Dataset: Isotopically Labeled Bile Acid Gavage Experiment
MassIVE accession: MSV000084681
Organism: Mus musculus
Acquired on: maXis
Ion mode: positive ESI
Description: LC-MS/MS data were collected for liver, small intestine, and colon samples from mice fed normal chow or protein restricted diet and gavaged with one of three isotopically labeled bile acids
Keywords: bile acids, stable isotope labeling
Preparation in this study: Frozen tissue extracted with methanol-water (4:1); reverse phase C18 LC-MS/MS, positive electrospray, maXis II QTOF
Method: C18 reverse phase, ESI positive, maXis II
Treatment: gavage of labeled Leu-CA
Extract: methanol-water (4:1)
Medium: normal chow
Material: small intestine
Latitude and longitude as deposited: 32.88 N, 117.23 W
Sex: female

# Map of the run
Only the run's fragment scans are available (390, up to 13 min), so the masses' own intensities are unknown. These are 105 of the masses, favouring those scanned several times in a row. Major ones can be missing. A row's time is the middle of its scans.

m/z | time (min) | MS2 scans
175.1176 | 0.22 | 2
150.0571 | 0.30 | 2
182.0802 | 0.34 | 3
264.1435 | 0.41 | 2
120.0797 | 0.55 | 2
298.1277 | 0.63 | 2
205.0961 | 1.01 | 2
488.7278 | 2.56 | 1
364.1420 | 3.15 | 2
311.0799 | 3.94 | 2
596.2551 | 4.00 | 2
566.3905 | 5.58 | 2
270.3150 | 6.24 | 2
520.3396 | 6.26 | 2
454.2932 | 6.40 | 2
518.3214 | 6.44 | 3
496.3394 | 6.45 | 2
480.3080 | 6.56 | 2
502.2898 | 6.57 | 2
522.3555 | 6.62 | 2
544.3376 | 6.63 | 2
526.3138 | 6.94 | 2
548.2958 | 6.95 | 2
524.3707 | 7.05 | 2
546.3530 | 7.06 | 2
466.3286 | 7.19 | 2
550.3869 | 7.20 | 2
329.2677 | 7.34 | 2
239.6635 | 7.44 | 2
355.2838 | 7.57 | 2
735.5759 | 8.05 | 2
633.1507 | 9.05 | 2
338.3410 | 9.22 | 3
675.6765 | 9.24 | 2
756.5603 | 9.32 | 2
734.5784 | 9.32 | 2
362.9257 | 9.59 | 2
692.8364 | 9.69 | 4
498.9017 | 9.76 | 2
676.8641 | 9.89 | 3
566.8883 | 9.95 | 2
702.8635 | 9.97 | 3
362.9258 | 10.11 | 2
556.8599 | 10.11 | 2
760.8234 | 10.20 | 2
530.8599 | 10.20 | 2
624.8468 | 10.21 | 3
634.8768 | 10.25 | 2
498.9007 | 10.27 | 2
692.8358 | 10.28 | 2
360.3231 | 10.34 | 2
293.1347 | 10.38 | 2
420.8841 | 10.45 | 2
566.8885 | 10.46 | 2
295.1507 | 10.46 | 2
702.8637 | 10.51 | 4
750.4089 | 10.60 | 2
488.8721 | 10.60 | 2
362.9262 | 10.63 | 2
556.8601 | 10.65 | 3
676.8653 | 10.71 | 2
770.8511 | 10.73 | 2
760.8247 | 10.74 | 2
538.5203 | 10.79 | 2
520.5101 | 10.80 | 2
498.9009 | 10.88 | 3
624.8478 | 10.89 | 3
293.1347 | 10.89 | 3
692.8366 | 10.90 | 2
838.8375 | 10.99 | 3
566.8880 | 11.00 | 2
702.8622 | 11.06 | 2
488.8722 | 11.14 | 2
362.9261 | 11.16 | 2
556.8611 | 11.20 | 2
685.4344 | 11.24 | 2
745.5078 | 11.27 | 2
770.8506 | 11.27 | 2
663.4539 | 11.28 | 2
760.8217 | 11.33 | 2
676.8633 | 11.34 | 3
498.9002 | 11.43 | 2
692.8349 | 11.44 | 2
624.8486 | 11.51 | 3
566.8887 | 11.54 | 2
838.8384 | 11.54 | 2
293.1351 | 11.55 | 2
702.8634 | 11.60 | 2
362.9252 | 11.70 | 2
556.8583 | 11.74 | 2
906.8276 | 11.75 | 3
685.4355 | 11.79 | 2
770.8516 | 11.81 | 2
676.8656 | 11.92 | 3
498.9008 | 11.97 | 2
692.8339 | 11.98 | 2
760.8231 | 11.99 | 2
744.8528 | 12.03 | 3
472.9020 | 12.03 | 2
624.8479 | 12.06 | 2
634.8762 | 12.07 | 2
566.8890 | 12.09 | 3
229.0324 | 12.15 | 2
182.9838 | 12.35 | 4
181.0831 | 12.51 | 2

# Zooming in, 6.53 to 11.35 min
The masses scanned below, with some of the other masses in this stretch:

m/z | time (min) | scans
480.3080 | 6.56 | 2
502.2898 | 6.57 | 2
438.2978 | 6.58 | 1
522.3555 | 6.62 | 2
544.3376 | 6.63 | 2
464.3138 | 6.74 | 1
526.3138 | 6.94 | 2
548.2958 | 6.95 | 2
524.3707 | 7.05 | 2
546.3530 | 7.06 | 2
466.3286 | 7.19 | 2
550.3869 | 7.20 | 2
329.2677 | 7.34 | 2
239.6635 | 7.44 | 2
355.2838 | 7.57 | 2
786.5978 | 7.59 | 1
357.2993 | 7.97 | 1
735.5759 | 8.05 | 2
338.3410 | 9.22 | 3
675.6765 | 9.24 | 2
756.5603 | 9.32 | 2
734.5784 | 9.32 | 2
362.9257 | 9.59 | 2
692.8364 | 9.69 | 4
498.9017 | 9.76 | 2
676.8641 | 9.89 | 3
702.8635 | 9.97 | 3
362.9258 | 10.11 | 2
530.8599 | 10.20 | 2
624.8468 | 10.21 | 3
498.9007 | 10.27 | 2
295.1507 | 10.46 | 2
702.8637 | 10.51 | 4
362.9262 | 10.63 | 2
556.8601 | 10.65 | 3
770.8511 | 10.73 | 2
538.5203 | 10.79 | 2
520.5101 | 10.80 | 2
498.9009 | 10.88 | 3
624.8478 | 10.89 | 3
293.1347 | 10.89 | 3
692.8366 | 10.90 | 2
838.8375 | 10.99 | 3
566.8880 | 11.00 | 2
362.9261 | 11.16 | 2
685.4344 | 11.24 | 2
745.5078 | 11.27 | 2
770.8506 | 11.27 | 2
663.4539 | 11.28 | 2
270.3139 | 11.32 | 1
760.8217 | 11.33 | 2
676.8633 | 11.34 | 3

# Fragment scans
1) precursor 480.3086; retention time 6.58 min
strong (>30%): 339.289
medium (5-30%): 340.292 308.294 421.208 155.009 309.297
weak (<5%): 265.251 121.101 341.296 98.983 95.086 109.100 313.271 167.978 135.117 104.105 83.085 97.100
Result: LPE 18:1, C23H46NO7P, [M+H]+; lysophosphatidylethanolamine by its class-specific fragments.

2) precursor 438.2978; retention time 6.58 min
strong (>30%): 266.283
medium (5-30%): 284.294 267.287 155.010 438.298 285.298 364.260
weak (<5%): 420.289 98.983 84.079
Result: C21H44NO6P, seen as [M+H]+: LPE O-16:1.

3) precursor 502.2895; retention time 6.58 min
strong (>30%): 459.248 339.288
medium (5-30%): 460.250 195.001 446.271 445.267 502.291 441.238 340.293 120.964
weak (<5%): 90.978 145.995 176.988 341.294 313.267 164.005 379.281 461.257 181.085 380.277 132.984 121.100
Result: Comes out with scan 1, and together they fit one molecule, C23H46NO7P, as [M+H]+ there and [M+Na]+ here. Tentative: LPE 18:1 (C23H46NO7P, [M+Na]+).

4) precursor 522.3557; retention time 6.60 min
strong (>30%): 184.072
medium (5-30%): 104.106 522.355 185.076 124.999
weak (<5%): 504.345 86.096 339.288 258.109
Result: [M+H]+ of LPC 18:1, C26H52NO7P (rule-based lipid annotation).

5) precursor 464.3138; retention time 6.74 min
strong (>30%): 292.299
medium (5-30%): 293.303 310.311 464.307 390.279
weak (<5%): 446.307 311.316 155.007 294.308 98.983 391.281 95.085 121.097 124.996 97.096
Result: C23H47NO6P+; most likely C23H46NO6P as [M+H]+. No structure assigned. Estimated probability 0.99.
Structure candidates for C23H46NO6P [M+H]+, most likely first:
  0.14 CCCCCC=CCC=CCCCCCCCCNCCOP(=O)(O)OCC(O)CO (in silico)
  0.86 not listed

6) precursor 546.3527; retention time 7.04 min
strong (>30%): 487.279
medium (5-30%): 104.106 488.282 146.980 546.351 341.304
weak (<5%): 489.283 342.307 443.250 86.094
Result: [M+Na]+ of LPC 18:0, C26H54NO7P; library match, given at the level the spectrum supports.

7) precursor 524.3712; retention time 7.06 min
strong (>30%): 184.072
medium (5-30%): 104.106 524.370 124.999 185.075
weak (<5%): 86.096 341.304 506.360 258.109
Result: Appears at about the same time as scan 6, and together they fit one molecule, C26H54NO7P, as [M+Na]+ there and [M+H]+ here. [M+H]+ of LPC 18:0, C26H54NO7P (rule-based lipid annotation).

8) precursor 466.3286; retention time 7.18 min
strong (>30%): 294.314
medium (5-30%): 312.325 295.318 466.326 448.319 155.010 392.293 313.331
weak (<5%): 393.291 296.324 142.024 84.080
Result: C23H49NO6P+; most likely C23H48NO6P as [M+H]+. No structure assigned. Estimated probability 0.98. Class: Glycerophospholipids.
Structure candidates for C23H48NO6P [M+H]+, most likely first:
  0.09 CCCCCCCCC=CCCCCCCCCNCCOP(=O)(O)OCC(O)CO (in silico)
  0.91 not listed

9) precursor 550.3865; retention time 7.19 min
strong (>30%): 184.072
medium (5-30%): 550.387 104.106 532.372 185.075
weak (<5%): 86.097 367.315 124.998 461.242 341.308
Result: lysophosphatidylcholine; LPC 20:1; C28H56NO7P; [M+H]+.

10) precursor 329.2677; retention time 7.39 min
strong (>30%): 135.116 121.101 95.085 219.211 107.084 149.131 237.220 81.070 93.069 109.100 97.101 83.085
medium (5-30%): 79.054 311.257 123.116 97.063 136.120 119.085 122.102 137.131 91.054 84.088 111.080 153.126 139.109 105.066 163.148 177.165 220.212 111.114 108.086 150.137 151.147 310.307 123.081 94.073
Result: C19H37O4+; most likely C19H36O4 as [M+H]+. No structure assigned. Estimated probability 0.98. Class: Glycerolipids.

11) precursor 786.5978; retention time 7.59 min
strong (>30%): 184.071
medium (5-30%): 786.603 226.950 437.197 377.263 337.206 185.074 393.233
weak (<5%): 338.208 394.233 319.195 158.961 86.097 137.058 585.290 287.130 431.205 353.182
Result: [M+H]+ of PC 36:2, C44H84NO8P (rule-based lipid annotation).

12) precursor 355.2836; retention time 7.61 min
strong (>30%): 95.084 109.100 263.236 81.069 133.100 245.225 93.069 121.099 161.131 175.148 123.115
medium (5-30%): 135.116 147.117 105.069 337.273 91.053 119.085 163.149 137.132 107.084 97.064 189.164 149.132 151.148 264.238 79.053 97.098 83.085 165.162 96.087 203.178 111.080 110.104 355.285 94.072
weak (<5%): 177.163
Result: [M+H]+ of MG 18:2, C21H38O4; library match, given at the level the spectrum supports.

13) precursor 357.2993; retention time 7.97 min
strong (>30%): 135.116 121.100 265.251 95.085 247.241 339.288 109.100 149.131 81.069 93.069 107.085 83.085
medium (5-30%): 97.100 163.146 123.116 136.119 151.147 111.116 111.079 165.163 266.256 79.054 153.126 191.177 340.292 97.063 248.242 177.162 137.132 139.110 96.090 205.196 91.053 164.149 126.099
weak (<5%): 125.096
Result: Lipid MG 18:1 (C21H40O4, [M+H]+), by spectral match.

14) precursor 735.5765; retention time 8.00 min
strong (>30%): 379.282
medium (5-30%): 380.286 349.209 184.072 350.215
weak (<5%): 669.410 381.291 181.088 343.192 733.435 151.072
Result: Comes out with scan 13, and the two masses fit one molecule, C21H40O4, as [M+H]+ there and [2M+Na]+ here. That would make the ion C42H80NaO8+.

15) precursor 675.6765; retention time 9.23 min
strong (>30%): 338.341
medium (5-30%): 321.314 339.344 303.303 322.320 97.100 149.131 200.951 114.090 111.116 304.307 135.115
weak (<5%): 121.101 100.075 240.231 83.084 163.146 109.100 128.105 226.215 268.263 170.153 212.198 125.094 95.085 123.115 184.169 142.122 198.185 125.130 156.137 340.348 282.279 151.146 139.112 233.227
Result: Composition C44H87N2O2+; not identified further. Estimated probability 0.99.

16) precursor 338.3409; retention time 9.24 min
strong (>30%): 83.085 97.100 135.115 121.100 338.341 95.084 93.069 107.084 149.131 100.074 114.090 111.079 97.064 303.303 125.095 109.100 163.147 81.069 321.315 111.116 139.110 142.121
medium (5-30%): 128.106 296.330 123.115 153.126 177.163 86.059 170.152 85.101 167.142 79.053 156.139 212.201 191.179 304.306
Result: Composition C22H44NO+; not identified further. Estimated probability 1.00.

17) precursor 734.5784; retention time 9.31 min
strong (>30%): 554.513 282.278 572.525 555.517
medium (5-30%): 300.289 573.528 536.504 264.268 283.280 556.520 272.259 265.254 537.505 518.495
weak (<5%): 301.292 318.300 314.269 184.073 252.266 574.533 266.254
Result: C40H80NO10+; most likely C40H79NO10 as [M+H]+. No structure assigned. Estimated probability 0.98.

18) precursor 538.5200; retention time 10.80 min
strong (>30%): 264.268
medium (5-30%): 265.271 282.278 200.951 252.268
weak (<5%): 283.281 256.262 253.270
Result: Cer 18:1;O2/16:0, C34H67NO3, [M+H]+; ceramide by its class-specific fragments.

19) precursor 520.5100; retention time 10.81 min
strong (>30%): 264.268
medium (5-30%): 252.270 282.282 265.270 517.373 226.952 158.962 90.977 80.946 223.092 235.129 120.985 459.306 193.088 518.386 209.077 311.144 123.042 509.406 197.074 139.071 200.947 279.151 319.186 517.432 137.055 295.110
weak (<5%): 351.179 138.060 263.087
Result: Level 3: Cer 18:1;O2/16:0 | C34H67NO3 | [M+H-H2O]+.

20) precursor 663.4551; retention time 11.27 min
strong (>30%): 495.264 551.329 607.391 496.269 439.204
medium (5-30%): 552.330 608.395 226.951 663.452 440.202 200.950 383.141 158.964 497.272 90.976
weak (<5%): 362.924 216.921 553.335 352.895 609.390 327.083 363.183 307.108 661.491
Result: [M+H]+, C42H63O4P, CC(C)(C)c1ccc(OP(=O)(Oc2ccc(C(C)(C)C)cc2C(C)(C)C)Oc2ccc(C(C)(C)C)cc2C(C)(C)C)c(C(C)(C)C)c1, Tris(2,4-di-tert-butylphenyl)phosphate [level 2]

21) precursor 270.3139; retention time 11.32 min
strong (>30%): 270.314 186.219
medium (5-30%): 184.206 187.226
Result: Composition C18H40N+; not identified further. Estimated probability 0.99. Class: Organonitrogen compounds.

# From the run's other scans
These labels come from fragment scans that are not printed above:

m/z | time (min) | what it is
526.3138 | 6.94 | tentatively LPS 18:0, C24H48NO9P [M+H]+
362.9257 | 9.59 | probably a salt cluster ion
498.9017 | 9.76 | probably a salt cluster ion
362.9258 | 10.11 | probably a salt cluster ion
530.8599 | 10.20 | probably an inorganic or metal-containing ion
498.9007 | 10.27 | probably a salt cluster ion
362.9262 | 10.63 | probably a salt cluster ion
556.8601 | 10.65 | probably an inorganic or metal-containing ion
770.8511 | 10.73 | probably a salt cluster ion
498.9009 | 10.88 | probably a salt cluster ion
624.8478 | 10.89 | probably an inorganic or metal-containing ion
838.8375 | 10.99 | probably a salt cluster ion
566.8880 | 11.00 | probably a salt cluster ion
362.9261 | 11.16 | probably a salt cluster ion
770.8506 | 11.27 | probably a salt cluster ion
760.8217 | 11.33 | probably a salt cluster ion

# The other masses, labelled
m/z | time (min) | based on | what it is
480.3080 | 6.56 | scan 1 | LPE 18:1, C23H46NO7P [M+H]+
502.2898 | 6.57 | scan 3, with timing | probably [M+Na]+ of the molecule that gives 480.3080 (LPE 18:1)
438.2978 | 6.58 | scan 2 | putatively LPE O-16:1, C21H44NO6P [M+H]+
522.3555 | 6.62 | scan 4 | LPC 18:1, C26H52NO7P [M+H]+
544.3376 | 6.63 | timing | probably [M+Na]+ of the molecule that gives 522.3555 (LPC 18:1)
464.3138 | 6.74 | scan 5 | probably C23H46NO6P [M+H]+
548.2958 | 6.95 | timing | probably [M+Na]+ of the molecule that gives 526.3138 (tentatively LPS 18:0)
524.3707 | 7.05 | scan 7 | LPC 18:0, C26H54NO7P [M+H]+
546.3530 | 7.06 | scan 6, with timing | probably [M+Na]+ of the molecule that gives 524.3707 (LPC 18:0)
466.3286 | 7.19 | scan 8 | probably C23H48NO6P [M+H]+
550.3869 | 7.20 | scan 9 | LPC 20:1, C28H56NO7P [M+H]+
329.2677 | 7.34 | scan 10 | probably C19H36O4 [M+H]+
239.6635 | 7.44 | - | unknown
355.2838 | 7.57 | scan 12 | putatively MG 18:2, C21H38O4 [M+H]+
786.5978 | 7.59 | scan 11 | PC 36:2, C44H84NO8P [M+H]+
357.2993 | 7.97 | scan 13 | putatively MG 18:1, C21H40O4 [M+H]+
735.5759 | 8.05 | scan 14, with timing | probably [2M+Na]+ of the molecule that gives 357.2993 (putatively MG 18:1)
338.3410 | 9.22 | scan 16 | C22H44NO+
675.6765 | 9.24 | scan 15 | C44H87N2O2+
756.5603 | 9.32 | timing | probably [M+Na]+ of the molecule that gives 734.5784 (C40H79NO10)
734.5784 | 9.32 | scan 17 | probably C40H79NO10 [M+H]+
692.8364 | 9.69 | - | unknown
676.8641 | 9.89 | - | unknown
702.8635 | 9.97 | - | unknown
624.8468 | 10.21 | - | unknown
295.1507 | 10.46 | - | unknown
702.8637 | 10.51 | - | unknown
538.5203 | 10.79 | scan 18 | Cer 18:1;O2/16:0, C34H67NO3 [M+H]+
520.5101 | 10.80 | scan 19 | Cer 18:1;O2/16:0, C34H67NO3 [M+H-H2O]+
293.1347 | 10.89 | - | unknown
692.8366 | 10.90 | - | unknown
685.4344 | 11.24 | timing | probably [M+Na]+ of the molecule that gives 663.4539 (putatively Tris(2,4-di-tert-butylphenyl)phosphate), usually a lab contaminant
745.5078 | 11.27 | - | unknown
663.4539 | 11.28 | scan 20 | putatively Tris(2,4-di-tert-butylphenyl)phosphate, C42H63O4P [M+H]+, usually a lab contaminant
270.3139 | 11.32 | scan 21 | C18H40N+
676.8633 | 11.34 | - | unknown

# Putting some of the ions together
- At 6.56 min, 2 masses probably come from one molecule, LPE 18:1 (C23H46NO7P): 480.3080 [M+H]+ and 502.2898 [M+Na]+.
- At 6.62 min, 2 masses probably come from one molecule, LPC 18:1 (C26H52NO7P): 522.3555 [M+H]+ and 544.3376 [M+Na]+.
- At 6.94 min, 2 masses probably come from one molecule, tentatively LPS 18:0 (C24H48NO9P): 526.3138 [M+H]+ and 548.2958 [M+Na]+.
- At 7.05 min, 2 masses probably come from one molecule, LPC 18:0 (C26H54NO7P): 524.3707 [M+H]+ and 546.3530 [M+Na]+.
- At 7.97 min, 2 masses probably come from one molecule, putatively MG 18:1 (C21H40O4): 357.2993 [M+H]+ and 735.5759 [2M+Na]+.
- At 9.32 min, 2 masses probably come from one molecule, C40H79NO10: 734.5784 [M+H]+ and 756.5603 [M+Na]+.
- At 11.28 min, 2 masses probably come from one molecule, putatively Tris(2,4-di-tert-butylphenyl)phosphate (C42H63O4P), usually a lab contaminant: 663.4539 [M+H]+ and 685.4344 [M+Na]+.